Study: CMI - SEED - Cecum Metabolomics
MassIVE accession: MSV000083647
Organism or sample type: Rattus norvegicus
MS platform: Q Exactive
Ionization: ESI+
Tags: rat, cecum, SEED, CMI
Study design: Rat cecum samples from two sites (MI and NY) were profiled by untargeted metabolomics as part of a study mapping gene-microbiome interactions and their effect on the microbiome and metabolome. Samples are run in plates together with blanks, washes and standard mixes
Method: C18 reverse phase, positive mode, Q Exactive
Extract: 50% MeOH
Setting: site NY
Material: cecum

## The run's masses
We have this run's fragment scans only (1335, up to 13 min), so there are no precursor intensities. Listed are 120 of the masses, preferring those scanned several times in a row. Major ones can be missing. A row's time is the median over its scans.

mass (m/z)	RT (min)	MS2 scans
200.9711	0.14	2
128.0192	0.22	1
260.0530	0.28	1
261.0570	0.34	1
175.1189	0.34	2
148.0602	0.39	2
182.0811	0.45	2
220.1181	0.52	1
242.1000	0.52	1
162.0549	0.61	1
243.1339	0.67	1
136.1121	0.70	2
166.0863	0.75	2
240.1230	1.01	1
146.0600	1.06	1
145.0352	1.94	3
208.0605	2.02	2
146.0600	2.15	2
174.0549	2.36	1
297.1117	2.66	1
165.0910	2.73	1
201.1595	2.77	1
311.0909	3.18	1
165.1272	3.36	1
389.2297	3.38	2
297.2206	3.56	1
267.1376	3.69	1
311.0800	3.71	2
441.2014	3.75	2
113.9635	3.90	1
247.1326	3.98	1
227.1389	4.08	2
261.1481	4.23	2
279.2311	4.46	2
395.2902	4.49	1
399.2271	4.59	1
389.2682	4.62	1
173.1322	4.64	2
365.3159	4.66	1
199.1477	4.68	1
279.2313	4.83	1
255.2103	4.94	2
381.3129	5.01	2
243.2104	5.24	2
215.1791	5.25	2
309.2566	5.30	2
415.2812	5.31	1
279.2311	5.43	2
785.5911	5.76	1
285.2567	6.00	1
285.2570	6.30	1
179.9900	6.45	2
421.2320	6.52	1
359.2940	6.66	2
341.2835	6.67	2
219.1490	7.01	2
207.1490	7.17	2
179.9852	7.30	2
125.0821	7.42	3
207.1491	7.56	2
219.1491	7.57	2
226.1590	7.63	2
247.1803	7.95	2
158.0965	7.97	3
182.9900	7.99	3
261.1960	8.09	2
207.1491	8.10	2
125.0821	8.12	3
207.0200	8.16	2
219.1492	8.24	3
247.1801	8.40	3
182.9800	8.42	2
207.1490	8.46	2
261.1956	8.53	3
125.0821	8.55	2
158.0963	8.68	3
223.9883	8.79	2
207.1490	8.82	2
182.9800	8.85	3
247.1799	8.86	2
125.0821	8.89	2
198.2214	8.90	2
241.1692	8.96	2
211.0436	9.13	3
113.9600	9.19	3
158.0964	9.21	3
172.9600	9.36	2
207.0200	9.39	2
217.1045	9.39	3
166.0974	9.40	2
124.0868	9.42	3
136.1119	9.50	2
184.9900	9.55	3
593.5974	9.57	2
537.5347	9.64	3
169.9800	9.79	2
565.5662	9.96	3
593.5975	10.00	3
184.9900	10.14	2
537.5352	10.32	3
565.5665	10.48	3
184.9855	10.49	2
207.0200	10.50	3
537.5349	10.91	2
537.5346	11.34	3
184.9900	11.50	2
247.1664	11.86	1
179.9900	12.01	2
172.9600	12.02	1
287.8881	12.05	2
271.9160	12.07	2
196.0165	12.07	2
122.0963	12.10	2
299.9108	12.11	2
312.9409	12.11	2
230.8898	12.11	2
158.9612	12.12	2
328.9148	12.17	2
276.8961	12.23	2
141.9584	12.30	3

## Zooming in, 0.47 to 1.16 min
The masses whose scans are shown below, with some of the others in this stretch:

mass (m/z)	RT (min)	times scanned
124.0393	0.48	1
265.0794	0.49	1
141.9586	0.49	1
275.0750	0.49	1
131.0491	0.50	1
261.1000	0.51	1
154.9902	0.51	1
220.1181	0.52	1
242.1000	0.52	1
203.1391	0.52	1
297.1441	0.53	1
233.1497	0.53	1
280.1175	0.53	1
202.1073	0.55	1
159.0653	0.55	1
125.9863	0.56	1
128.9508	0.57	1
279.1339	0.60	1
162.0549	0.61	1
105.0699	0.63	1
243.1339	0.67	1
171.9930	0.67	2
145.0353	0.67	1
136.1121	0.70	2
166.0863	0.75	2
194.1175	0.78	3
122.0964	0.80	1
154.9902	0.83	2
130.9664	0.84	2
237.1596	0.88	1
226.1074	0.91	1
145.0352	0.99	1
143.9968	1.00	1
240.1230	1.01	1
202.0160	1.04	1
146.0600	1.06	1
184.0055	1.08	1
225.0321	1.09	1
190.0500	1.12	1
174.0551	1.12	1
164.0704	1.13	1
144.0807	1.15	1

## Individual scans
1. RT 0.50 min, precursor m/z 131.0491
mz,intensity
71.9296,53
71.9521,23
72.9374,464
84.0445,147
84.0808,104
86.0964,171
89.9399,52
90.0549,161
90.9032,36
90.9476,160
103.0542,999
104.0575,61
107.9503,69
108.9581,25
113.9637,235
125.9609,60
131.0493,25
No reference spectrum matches. Formula: undetermined. Losses from the precursor: CO to 103.0542. Fragments with one fitting formula: 103.0542 C8H7+, 84.0808 C5H10N+.

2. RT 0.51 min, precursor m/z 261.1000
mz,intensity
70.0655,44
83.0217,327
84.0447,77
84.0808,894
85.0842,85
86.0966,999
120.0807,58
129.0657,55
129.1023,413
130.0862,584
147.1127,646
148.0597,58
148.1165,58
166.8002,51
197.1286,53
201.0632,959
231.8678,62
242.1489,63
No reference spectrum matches. Formula: undetermined. Fragments with one fitting formula: 147.1127 C6H15N2O2+, 130.0862 C6H12NO2+, 129.1023 C6H13N2O+, 129.0657 C5H9N2O2+, 120.0807 C8H10N+, 86.0966 C5H12N+, 84.0808 C5H10N+, 84.0447 C4H6NO+. Possible markers: 86.0966 (leucine or isoleucine immonium), 84.0808 (lysine or pipecolate immonium).

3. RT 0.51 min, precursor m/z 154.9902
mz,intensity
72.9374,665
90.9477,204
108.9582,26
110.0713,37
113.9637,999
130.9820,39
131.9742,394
Likely inorganic or metal-containing ion. (p = 0.80)

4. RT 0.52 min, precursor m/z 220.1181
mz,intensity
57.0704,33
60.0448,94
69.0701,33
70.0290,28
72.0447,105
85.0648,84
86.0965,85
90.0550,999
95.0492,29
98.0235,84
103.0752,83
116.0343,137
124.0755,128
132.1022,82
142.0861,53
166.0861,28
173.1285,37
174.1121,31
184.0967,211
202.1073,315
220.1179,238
Putatively pantothenic acid (C9H17NO5, [M+H]+): C(=O)(O)CCNC(=O)C(O)C(C)(C)CO.
Annotated peaks:
- 57.0704 C4H9+ (C5H9NO5 lost)
- 69.0701 C5H9+ (C4H9NO5 lost)
- 70.0290 C3H4NO+ (C6H14O4 lost)
- 72.0447 C3H6NO+ (C6H12O4 lost)
- 85.0648 C5H9O+ (C4H9NO4 lost)
- 86.0965 C5H12N+ (C4H6O5 lost)
- 90.0550 C3H8NO2+ (C6H10O3 lost)
- 95.0492 C6H7O+
- 98.0235 C4H4NO2+
- 103.0752 C5H11O2+ (piece *C(O)C(C)(C)CO)
- 116.0343 C4H6NO3+ (piece *C(=O)NCCC(=O)O)
- 124.0755 C7H10NO+
- 142.0861 C7H12NO2+ (C2H6O3 lost)
- 166.0861 C9H12NO2+ (3 H2O lost)
- 174.1121 C8H16NO3+ (CH2O2 lost)
- 184.0967 C9H14NO3+ (2 H2O lost)
- 202.1073 C9H16NO4+ (H2O lost)
- 220.1179 C9H18NO5+ precursor

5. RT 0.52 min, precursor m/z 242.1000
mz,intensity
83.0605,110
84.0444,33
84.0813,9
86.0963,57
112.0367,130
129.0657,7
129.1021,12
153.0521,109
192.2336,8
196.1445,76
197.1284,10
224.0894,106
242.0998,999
Comes out with scan 4, and together they fit one molecule, C9H17NO5, as [M+H]+ there and [M+Na]+ here. [M+Na]+ of C9H17NO5, probably pantothenic acid, CC(C)(CO)C(O)C(=O)NCCC(=O)O. (p = 0.88). Class: Organooxygen compounds.
Possible structures for C9H17NO5 [M+Na]+ (probability):
- pantothenic acid, CC(C)(CO)C(O)C(=O)NCCC(=O)O, p=0.88
- other, p=0.12
Annotated peaks:
- 84.0444 C4H6NO+ (C5H11NaO4 lost)
- 84.0813 C5H10N+ (C4H7NaO5 lost)
- 86.0963 C5H12N+ (C4H5NaO5 lost)
- 112.0367 C3H7NNaO2+ (C6H10O3 lost)
- 153.0521 C6H10NaO3+ (C3H7NO2 lost)
- 224.0894 C9H15NNaO4+ (H2O lost)
- 242.0998 C9H17NNaO5+ precursor

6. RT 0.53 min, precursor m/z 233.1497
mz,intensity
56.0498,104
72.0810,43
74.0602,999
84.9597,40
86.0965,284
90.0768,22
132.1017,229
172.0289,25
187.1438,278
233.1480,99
Ion C10H21N2O4+, likely [M+H]+ of C10H20N2O4; structure open. (p = 0.98). Class: Carboxylic acids and derivatives.
Annotated peaks:
- 56.0498 C3H6N+ (C7H15NO4 lost)
- 72.0810 C4H10N+ (C6H11NO4 lost)
- 74.0602 C3H8NO+ (C7H13NO3 lost)
- 86.0965 C5H12N+ (C5H9NO4 lost)
- 132.1017 C6H14NO2+ (C4H7NO2 lost)
- 187.1438 C9H19N2O2+ (CH2O2 lost)
- 233.1480 C10H21N2O4+ precursor

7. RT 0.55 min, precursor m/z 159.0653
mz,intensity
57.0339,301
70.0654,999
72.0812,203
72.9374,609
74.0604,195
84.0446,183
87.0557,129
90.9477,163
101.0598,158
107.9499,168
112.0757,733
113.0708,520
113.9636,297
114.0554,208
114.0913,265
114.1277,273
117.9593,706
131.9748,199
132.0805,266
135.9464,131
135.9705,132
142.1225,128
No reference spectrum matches. Formula: undetermined. Fragments with one fitting formula: 114.0554 C5H8NO2+, 113.0708 C5H9N2O+, 101.0598 C5H9O2+, 87.0557 C3H7N2O+, 84.0446 C4H6NO+, 57.0339 C3H5O+. Possible markers: 84.0446 (glutamate or glutamine fragment).

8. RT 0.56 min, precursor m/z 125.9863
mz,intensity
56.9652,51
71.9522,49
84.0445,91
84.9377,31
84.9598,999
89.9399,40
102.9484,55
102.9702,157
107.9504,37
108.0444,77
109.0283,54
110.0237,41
Likely calcium adduct ion: CaC3H4NO2+. (p = 0.65)

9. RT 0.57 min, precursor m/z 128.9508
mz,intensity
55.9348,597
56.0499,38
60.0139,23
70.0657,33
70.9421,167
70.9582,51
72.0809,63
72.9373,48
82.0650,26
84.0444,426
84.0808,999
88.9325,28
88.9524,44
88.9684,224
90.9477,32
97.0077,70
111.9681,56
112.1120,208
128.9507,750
Likely inorganic or metal-containing ion. (p = 0.80)

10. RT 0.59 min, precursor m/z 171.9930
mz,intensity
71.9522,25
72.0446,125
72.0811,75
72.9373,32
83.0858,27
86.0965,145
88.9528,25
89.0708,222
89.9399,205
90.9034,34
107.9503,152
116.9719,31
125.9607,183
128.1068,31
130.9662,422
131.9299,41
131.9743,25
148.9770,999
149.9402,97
Likely inorganic or metal-containing ion. (p = 0.80)

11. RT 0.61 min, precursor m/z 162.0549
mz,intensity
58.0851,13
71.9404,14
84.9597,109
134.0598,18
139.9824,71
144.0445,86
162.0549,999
Ion formula probably C9H8NO2+.

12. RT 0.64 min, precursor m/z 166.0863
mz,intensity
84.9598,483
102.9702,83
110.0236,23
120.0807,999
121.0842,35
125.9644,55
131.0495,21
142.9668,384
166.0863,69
[M+H]+ of C9H11NO2, probably Phenylalanine, NC(Cc1ccccc1)C(=O)O. (p = 0.86). Class: Carboxylic acids and derivatives.
Possible structures for C9H11NO2 [M+H]+ (probability):
- Phenylalanine, NC(Cc1ccccc1)C(=O)O, p=0.86
- other, p=0.14
Annotated peaks:
- 120.0807 C8H10N+ phenylalanine immonium
- 166.0863 C9H12NO2+ precursor

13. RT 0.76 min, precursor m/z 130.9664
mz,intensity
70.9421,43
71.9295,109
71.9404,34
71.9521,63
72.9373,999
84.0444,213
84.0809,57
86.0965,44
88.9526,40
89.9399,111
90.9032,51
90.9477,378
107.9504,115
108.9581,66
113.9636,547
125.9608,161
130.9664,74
Likely inorganic or metal-containing ion. (p = 0.80)

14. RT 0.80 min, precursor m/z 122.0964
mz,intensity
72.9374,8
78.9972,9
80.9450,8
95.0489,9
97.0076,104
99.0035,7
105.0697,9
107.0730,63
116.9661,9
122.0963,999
Ion C8H12N+, likely [M+H]+ of C8H11N; structure open.

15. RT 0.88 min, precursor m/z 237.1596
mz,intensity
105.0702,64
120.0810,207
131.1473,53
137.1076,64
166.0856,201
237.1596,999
Ion C13H21N2O2+, likely [M+H]+ of C13H20N2O2; structure open. (p = 0.74).
Possible structures for C13H20N2O2 [M+H]+ (probability):
- tert-butyl N-[2-(4-aminophenyl)ethyl]carbamate, CC(C)(C)OC(=O)NCCc1ccc(N)cc1, p=0.13
- other, p=0.87
Annotated peaks:
- 105.0702 C8H9+ (C5H12N2O2 lost)
- 120.0810 C8H10N+ (C5H11NO2 lost)
- 137.1076 C8H13N2+ (C5H8O2 lost)
- 166.0856 C9H12NO2+ (C4H9N lost)
- 237.1596 C13H21N2O2+ precursor

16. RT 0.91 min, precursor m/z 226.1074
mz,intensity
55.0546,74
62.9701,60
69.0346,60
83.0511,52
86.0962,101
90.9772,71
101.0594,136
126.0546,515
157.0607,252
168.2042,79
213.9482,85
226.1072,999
Ion formula C11H16NO4+; adduct and structure open. A better scan would help confirm this. (p = 0.96).
Annotated peaks:
- 55.0546 C4H7+ (C7H9NO4 lost)
- 86.0962 C5H12N+ (C6H4O4 lost)
- 101.0594 C5H9O2+ (C6H7NO2 lost)
- 126.0546 C6H8NO2+ (C5H8O2 lost)
- 226.1072 C11H16NO4+ precursor

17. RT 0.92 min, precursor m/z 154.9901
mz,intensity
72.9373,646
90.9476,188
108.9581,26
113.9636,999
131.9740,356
Likely inorganic or metal-containing ion. (p = 0.80)

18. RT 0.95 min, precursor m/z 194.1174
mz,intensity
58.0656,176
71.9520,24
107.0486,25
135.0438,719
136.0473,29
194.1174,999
Tentatively (4-carboxyphenyl)methyl-trimethylazanium, C[N+](C)(C)Cc1ccc(C(=O)O)cc1 (C11H16NO2, [M]+). (p = 0.58).
Possible structures for C11H16NO2 [M]+ (probability):
- (4-carboxyphenyl)methyl-trimethylazanium, C[N+](C)(C)Cc1ccc(C(=O)O)cc1, p=0.58
- (3-carboxyphenyl)methyl-trimethylazanium, C[N+](C)(C)Cc1cccc(C(=O)O)c1, p=0.06
- other, p=0.36
Annotated peaks:
- 58.0656 C3H8N+ (C8H8O2 lost)
- 135.0438 C8H7O2+ (C3H9N lost)
- 194.1174 C11H16NO2+ precursor

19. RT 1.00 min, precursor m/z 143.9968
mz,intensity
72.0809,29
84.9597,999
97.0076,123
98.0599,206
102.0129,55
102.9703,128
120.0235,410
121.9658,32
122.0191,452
Likely inorganic or metal-containing ion. A better scan would help confirm this. (p = 0.78)

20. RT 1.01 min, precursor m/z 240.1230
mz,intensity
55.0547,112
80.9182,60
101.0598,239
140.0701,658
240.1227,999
Ion formula probably C12H18NO4+. (p = 0.58).
Annotated peaks:
- 55.0547 C4H7+ (C8H11NO4 lost)
- 101.0598 C5H9O2+ (C7H9NO2 lost)
- 140.0701 C7H10NO2+ (C5H8O2 lost)
- 240.1227 C12H18NO4+ precursor

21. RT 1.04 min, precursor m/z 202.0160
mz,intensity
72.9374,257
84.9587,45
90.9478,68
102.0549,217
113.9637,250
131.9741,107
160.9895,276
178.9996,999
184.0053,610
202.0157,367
Likely iron adduct ion: FeC6H12NO3+. (p = 0.88)

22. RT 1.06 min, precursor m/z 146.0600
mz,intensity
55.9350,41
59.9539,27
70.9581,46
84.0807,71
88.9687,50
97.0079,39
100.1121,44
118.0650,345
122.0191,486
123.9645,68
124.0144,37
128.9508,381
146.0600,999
Ion formula C9H8NO+; adduct and structure open. A better scan would help confirm this.

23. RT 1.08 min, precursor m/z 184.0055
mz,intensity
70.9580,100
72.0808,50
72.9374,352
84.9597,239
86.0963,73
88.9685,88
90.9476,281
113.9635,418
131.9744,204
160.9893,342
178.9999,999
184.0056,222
Likely inorganic or metal-containing ion. (p = 0.80)

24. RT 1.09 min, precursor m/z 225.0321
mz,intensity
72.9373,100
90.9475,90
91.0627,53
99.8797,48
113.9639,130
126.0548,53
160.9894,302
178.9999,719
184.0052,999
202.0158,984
Likely iron adduct ion: FeC8H13N2O2+. (p = 0.86)

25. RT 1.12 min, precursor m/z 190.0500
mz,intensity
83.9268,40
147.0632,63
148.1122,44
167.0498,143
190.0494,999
Ion formula probably C10H8NO3+.

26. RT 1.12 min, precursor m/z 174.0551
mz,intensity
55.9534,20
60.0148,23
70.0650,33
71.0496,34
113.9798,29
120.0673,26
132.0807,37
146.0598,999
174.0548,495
Tentatively 2-quinolinecarboxylic acid, O=C(O)c1ccc2ccccc2n1 (C10H7NO2, [M+H]+). (p = 0.61).
Possible structures for C10H7NO2 [M+H]+ (probability):
- 2-quinolinecarboxylic acid, O=C(O)c1ccc2ccccc2n1, p=0.61
- other, p=0.39
Annotated peaks:
- 146.0598 C9H8NO+ (CO lost)
- 174.0548 C10H8NO2+ precursor

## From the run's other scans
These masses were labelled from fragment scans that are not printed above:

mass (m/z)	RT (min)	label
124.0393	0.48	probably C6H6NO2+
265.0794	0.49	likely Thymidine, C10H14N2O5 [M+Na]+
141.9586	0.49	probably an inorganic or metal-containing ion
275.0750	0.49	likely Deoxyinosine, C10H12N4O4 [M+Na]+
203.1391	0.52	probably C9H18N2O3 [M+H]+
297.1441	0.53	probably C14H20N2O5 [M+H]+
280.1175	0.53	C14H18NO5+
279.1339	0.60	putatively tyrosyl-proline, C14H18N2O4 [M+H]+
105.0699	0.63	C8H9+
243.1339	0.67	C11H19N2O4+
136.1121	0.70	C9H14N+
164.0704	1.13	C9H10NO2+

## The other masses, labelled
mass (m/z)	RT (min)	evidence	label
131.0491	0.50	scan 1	unassigned
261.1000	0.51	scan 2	unassigned
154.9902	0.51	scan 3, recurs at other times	probably an inorganic or metal-containing ion (perhaps background, or a peak's tail)
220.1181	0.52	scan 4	putatively pantothenic acid, C9H17NO5 [M+H]+
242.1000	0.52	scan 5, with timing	probably [M+Na]+ of the molecule that gives 220.1181 (putatively pantothenic acid)
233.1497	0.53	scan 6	probably C10H20N2O4 [M+H]+
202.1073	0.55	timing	probably [M+H-H2O]+ of the molecule that gives 220.1181 (putatively pantothenic acid)
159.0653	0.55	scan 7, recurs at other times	unassigned (perhaps background, or a peak's tail)
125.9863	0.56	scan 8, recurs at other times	probably a calcium adduct ion (perhaps background, or a peak's tail)
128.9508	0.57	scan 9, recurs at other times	probably an inorganic or metal-containing ion (perhaps background, or a peak's tail)
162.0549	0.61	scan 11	tentatively C9H8NO2+
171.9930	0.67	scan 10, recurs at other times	probably an inorganic or metal-containing ion (perhaps background, or a peak's tail)
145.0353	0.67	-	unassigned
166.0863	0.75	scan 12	likely Phenylalanine, C9H11NO2 [M+H]+
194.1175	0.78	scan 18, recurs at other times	tentatively (4-carboxyphenyl)methyl-trimethylazanium, C11H16NO2 [M]+, usually a lab contaminant (perhaps background, or a peak's tail)
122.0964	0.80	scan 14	probably C8H11N [M+H]+
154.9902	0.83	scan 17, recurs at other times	probably an inorganic or metal-containing ion (perhaps background, or a peak's tail)
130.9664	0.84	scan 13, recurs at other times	probably an inorganic or metal-containing ion (perhaps background, or a peak's tail)
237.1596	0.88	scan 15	probably C13H20N2O2 [M+H]+
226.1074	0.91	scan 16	probably C11H16NO4+
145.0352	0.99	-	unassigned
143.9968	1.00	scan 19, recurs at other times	probably an inorganic or metal-containing ion (perhaps background, or a peak's tail)
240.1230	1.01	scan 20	tentatively C12H18NO4+
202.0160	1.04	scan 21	probably an iron adduct ion
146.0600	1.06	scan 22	probably C9H8NO+
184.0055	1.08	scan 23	probably an inorganic or metal-containing ion
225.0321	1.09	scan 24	probably an iron adduct ion
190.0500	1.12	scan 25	tentatively C10H8NO3+
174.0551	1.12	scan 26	tentatively 2-quinolinecarboxylic acid, C10H7NO2 [M+H]+
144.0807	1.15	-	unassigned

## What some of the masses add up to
- At 0.52 min, 3 masses probably come from one molecule, putatively pantothenic acid (C9H17NO5): 220.1181 [M+H]+, 242.1000 [M+Na]+ and 202.1073 [M+H-H2O]+.